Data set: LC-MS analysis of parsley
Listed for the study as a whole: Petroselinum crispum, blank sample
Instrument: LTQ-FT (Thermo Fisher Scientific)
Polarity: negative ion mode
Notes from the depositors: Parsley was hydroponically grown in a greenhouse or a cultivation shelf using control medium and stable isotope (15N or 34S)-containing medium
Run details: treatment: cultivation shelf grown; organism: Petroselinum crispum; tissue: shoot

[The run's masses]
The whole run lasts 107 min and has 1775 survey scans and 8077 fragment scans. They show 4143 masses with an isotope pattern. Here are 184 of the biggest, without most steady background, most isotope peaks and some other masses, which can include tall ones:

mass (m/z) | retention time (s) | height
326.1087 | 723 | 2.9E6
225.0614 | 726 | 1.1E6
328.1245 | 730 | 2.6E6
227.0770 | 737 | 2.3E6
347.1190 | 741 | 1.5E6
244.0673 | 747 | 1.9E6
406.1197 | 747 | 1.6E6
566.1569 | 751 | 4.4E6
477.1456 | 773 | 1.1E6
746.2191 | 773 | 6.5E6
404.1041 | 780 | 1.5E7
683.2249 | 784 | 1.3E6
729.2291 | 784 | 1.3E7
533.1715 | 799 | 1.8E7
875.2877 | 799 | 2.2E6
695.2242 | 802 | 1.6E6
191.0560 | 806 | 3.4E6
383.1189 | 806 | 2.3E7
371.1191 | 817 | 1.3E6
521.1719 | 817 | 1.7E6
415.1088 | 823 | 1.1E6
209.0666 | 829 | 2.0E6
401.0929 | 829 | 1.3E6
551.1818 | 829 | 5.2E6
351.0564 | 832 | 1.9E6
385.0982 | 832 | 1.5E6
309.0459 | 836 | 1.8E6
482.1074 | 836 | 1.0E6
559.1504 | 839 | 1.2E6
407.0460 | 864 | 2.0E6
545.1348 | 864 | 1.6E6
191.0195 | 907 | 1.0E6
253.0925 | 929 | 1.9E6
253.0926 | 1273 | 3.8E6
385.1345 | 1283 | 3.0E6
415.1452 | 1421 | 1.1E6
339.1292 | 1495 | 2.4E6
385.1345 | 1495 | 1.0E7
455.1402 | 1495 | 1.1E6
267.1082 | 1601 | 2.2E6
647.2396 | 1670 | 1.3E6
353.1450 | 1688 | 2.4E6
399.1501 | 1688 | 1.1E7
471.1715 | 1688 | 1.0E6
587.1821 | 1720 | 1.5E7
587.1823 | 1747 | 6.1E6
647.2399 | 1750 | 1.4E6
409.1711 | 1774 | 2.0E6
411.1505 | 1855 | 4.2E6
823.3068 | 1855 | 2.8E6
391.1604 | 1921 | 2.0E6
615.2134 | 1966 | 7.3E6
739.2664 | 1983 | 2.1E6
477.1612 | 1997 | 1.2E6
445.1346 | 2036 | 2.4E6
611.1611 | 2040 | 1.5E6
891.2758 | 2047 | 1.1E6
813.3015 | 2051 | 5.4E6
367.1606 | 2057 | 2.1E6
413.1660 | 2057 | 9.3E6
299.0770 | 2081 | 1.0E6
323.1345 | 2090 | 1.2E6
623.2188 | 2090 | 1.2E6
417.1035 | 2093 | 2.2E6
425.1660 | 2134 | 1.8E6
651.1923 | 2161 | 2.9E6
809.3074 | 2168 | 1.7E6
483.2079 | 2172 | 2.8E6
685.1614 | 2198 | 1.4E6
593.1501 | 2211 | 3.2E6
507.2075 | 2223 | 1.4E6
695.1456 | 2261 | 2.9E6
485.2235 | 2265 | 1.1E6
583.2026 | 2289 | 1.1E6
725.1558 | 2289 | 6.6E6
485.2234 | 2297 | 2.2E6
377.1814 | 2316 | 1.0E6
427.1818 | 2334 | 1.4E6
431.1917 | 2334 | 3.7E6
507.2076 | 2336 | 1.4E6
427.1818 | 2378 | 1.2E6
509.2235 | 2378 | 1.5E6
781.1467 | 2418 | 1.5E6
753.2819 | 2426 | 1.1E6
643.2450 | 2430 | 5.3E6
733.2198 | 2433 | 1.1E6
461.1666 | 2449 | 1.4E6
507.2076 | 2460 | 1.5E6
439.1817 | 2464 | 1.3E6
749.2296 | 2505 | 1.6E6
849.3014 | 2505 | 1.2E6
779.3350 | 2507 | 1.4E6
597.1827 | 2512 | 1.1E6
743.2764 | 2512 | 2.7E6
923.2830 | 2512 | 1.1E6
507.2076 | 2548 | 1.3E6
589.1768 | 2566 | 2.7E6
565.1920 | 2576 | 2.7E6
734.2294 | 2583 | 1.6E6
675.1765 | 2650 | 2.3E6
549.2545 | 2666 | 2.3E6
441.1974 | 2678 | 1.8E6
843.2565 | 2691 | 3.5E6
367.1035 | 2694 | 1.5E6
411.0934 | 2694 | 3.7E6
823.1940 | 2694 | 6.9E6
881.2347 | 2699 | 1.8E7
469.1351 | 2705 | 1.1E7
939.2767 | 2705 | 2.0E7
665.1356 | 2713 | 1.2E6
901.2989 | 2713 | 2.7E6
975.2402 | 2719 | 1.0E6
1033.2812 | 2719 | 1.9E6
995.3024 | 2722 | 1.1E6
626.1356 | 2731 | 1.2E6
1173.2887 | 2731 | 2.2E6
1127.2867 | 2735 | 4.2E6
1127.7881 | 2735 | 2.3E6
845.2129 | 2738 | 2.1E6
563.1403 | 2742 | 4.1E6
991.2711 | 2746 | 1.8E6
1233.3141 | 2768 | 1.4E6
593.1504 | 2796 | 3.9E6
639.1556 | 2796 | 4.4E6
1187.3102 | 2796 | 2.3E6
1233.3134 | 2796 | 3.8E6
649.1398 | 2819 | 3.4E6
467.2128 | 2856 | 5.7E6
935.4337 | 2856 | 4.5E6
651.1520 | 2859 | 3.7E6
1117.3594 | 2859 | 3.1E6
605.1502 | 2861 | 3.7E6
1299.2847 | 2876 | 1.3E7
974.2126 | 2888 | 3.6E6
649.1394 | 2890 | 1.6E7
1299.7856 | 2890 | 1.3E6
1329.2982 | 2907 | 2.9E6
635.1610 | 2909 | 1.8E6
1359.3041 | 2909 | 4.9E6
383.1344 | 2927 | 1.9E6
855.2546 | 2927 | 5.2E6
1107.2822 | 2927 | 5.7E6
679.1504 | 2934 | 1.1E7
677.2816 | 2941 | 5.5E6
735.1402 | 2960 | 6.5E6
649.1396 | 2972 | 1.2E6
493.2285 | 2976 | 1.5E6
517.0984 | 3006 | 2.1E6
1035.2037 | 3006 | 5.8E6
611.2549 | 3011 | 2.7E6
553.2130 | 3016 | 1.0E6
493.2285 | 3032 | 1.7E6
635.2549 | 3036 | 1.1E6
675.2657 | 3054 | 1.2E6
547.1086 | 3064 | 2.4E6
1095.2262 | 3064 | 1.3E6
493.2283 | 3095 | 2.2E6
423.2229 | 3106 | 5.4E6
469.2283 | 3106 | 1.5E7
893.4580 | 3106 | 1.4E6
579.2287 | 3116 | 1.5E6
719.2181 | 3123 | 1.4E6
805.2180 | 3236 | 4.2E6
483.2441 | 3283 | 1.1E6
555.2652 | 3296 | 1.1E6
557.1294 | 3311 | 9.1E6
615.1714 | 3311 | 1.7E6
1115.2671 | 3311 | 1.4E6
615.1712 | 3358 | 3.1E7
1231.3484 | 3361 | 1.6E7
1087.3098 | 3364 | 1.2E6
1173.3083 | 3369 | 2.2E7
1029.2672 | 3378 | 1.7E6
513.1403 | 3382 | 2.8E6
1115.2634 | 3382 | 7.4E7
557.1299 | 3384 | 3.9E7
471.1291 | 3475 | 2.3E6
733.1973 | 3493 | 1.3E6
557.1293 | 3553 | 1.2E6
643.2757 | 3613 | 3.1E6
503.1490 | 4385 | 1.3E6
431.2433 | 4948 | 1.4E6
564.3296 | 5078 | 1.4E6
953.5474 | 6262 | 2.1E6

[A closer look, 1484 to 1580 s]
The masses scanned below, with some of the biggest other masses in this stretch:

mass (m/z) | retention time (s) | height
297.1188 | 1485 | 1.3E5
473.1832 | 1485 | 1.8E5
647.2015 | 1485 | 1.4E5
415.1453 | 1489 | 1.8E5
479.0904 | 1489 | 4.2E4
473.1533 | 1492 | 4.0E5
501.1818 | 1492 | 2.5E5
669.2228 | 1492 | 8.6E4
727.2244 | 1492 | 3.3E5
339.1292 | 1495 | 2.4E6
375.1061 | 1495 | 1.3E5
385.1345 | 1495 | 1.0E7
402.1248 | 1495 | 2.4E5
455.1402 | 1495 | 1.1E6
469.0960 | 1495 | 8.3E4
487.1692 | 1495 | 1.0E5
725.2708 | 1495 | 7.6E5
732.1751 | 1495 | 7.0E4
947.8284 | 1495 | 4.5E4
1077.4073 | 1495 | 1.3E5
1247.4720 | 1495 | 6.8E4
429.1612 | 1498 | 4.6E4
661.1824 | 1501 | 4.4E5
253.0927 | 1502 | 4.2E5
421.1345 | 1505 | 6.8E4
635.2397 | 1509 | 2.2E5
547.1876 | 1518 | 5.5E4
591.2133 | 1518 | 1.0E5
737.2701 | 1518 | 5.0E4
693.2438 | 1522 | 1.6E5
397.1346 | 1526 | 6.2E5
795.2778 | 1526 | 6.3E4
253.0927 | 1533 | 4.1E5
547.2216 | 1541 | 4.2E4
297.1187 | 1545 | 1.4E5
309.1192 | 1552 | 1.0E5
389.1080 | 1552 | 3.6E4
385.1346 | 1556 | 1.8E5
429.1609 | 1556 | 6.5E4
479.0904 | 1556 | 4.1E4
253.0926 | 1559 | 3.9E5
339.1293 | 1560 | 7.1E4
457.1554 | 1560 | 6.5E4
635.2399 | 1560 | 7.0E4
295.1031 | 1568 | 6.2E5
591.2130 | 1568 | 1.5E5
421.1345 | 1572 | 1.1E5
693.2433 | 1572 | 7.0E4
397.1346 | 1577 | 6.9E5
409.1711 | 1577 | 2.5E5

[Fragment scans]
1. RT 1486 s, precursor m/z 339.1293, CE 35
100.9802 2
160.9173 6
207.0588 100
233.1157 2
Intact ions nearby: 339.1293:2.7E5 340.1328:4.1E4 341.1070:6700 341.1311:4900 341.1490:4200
Composition C13H23O10-; not identified further. A better scan would help confirm this. Some main peaks are unassigned, so the spectrum may be mixed.

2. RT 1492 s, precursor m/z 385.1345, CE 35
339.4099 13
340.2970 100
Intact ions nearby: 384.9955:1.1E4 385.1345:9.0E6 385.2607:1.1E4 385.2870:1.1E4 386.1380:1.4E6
Appears at about the same time as scan 1, and the two masses fit one molecule, C13H24O10, as [M-H]- there and [M+HCOO]- here. That would make the ion C14H25O12-.

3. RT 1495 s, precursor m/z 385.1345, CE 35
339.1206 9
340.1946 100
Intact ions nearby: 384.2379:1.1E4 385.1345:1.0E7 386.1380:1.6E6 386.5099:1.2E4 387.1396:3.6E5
Comes out with scan 1, and together they fit one molecule, C13H24O10, as [M-H]- there and [M+HCOO]- here. So this ion is probably C14H25O12-.

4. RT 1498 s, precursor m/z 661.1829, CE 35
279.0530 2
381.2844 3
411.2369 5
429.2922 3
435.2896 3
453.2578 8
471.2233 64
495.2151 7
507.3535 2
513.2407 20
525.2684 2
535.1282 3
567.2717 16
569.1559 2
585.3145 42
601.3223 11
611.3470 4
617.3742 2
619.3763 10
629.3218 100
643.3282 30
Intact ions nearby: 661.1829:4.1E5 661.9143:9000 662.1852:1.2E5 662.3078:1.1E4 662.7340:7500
Ion formula probably C24H37O21-. Some main peaks are unassigned, so the spectrum may be mixed.

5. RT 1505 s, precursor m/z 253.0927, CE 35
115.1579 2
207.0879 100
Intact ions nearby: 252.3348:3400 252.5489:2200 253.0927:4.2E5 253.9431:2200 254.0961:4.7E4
Composition C9H17O8-; not identified further. (p = 0.95).
Peak assignments:
  m/z 207.0879 C8H15O6- (CH2O2 lost)

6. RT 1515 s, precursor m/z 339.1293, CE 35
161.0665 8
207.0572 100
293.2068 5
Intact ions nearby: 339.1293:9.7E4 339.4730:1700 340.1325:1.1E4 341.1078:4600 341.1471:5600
Composition C13H23O10-; not identified further. A better scan would help confirm this. Some main peaks are unassigned, so the spectrum may be mixed.

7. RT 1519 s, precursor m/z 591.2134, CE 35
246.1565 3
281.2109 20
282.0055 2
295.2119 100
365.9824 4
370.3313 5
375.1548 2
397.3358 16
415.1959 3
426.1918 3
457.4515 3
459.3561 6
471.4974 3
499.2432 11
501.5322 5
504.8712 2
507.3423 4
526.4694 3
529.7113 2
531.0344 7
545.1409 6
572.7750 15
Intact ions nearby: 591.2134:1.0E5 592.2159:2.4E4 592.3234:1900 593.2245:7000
Ion formula probably C22H39O18-. (p = 0.66).
Peak assignments:
  m/z 295.2119 C14H31O6-

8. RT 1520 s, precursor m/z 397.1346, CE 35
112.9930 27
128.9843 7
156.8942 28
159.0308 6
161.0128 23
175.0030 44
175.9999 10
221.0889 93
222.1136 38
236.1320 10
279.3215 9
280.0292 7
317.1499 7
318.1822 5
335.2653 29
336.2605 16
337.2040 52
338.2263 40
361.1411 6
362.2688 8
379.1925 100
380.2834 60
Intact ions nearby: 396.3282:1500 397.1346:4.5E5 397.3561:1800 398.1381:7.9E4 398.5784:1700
Composition C15H25O12-; not identified further. A better scan would help confirm this. Some main peaks are unassigned, so the spectrum may be mixed.

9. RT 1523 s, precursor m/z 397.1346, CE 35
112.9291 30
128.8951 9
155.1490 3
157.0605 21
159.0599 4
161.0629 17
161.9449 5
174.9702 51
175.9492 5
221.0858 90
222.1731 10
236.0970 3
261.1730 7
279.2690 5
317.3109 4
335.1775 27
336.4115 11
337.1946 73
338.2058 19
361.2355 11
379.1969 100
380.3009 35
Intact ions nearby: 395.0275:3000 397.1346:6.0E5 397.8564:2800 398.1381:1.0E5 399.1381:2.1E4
Composition C15H25O12-; not identified further. A better scan would help confirm this. Some main peaks are unassigned, so the spectrum may be mixed.

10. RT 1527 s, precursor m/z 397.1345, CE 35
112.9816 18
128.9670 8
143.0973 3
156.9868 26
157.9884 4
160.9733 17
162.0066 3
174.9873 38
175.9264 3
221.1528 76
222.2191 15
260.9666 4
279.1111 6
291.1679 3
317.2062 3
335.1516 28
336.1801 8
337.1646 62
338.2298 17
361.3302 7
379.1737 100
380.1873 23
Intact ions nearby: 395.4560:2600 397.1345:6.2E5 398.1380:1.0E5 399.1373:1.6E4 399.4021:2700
Composition C15H25O12-; not identified further. A better scan would help confirm this. Some main peaks are unassigned, so the spectrum may be mixed.

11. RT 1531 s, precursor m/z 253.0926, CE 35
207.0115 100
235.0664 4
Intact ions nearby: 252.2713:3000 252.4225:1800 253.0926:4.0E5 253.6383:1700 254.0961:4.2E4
Ion formula probably C9H17O8-. Some main peaks are unassigned, so the spectrum may be mixed.

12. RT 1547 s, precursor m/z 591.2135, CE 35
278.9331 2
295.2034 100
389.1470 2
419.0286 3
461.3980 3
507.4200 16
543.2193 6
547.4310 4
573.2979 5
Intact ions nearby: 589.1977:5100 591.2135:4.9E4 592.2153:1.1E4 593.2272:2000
Ion formula probably C22H39O18-. A better scan would help confirm this. Some main peaks are unassigned, so the spectrum may be mixed.

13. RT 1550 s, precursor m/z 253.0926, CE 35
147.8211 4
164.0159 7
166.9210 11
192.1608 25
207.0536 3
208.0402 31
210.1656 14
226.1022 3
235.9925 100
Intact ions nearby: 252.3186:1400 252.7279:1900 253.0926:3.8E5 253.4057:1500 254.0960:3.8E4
Ion formula probably C9H17O8-. Some main peaks are unassigned, so the spectrum may be mixed.

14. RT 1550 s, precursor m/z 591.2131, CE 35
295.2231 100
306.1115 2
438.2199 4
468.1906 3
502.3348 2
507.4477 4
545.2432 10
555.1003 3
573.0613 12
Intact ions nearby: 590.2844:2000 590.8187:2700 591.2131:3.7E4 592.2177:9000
Ion formula probably C22H39O18-. A better scan would help confirm this. Some main peaks are unassigned, so the spectrum may be mixed.

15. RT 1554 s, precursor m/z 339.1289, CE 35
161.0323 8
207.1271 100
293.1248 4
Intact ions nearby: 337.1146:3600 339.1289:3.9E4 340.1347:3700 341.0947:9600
Composition C13H23O10-; not identified further. A better scan would help confirm this. Some main peaks are unassigned, so the spectrum may be mixed.

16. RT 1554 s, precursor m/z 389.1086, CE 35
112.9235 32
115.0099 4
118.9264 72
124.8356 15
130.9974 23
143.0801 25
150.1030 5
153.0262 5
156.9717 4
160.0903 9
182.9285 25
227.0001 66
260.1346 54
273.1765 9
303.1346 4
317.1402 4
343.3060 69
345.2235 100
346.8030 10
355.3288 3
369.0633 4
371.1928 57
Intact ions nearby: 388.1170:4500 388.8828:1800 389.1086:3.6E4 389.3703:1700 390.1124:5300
Ion formula probably C16H21O11-. A better scan would help confirm this. Some main peaks are unassigned, so the spectrum may be mixed.

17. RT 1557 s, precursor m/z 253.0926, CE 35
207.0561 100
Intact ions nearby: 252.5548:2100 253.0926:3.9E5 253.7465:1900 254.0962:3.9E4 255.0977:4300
Ion formula probably C9H17O8-. Some main peaks are unassigned, so the spectrum may be mixed.

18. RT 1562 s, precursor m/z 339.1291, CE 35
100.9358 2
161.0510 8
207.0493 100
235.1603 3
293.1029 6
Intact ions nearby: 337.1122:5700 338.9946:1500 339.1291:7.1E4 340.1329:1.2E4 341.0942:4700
Ion formula probably C13H23O10-. A better scan would help confirm this.

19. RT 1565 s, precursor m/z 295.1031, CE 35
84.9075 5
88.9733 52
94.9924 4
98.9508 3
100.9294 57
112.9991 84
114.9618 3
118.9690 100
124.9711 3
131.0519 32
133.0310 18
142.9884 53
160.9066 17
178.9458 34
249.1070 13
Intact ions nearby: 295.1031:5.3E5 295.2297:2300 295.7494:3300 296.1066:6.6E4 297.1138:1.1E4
Composition C11H19O9-; not identified further. A better scan would help confirm this. Some main peaks are unassigned, so the spectrum may be mixed.

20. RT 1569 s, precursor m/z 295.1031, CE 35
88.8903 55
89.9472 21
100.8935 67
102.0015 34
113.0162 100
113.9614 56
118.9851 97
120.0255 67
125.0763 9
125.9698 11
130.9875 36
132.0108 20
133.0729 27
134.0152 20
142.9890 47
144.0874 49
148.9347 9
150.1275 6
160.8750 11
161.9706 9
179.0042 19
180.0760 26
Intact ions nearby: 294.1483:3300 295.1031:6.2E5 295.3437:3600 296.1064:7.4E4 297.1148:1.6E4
Composition C11H19O9-; not identified further. A better scan would help confirm this. Some main peaks are unassigned, so the spectrum may be mixed.

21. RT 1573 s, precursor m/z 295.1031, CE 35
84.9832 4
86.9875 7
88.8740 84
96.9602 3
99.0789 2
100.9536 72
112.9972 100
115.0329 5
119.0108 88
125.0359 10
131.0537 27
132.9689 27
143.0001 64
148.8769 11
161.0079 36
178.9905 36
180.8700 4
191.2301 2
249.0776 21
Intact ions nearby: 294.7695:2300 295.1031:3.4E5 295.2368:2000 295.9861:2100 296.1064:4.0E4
Composition C11H19O9-; not identified further. A better scan would help confirm this. Some main peaks are unassigned, so the spectrum may be mixed.

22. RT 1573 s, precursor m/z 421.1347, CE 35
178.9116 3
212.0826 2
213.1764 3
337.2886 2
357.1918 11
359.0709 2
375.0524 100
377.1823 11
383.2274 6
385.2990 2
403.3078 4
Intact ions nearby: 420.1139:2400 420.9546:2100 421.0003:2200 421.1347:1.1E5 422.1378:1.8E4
Ion formula probably C17H25O12-. A better scan would help confirm this. Some main peaks are unassigned, so the spectrum may be mixed.

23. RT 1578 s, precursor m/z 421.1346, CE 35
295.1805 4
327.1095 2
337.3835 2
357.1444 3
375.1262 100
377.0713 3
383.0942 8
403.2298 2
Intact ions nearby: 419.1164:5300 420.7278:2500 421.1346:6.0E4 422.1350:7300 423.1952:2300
Ion formula probably C17H25O12-.

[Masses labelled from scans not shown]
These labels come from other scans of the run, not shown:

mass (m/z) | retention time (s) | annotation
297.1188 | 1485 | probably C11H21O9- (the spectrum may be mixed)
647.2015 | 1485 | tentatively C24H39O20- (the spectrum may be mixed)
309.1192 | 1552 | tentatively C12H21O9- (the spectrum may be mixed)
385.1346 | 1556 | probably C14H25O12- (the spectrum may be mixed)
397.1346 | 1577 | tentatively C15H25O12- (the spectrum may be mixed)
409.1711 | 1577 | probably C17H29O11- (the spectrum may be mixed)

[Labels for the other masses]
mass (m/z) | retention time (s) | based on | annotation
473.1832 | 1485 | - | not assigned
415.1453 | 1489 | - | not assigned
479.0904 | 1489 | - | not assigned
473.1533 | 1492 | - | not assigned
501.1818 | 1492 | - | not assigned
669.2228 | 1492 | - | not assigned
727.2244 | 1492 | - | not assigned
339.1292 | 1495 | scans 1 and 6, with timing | probably [M-H]- of the molecule that gives 385.1345 (C13H24O10)
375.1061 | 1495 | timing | probably [M+Cl]- of the molecule that gives 385.1345 (C13H24O10)
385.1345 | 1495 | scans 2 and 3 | probably C14H25O12- (the spectrum may be mixed), which with 339.1292, 375.1061 and 402.1248 fits [M+HCOO]- of C13H24O10
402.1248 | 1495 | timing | probably [M+NO3]- of the molecule that gives 385.1345 (C13H24O10)
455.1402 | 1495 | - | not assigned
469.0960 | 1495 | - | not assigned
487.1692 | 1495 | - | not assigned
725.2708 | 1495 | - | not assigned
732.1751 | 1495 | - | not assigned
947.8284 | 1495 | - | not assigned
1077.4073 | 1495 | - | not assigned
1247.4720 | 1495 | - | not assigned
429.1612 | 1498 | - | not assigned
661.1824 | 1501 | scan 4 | tentatively C24H37O21- (the spectrum may be mixed)
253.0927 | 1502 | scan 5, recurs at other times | C9H17O8- (perhaps background, or a peak's tail)
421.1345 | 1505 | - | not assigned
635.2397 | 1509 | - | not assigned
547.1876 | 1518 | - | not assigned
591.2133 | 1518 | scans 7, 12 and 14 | tentatively C22H39O18-
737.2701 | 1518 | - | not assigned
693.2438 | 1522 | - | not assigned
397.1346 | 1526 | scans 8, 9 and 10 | probably C15H25O12- (the spectrum may be mixed)
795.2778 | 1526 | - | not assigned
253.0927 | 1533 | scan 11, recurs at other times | tentatively C9H17O8- (the spectrum may be mixed) (perhaps background, or a peak's tail)
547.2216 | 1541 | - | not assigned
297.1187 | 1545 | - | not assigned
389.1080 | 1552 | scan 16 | tentatively C16H21O11- (the spectrum may be mixed)
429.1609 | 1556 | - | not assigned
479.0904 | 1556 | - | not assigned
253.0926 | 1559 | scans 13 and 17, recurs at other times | tentatively C9H17O8- (the spectrum may be mixed) (perhaps background, or a peak's tail)
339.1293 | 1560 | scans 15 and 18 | probably C13H23O10- (the spectrum may be mixed)
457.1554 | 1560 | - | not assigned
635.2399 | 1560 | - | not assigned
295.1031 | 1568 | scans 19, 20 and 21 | probably C11H19O9- (the spectrum may be mixed)
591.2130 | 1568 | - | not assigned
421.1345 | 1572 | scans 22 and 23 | tentatively C17H25O12- (the spectrum may be mixed)
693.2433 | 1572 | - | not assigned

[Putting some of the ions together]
- At 1495 s, 4 masses probably come from one molecule, C13H24O10: 385.1345 [M+HCOO]-, 339.1292 [M-H]-, 375.1061 [M+Cl]- and 402.1248 [M+NO3]-.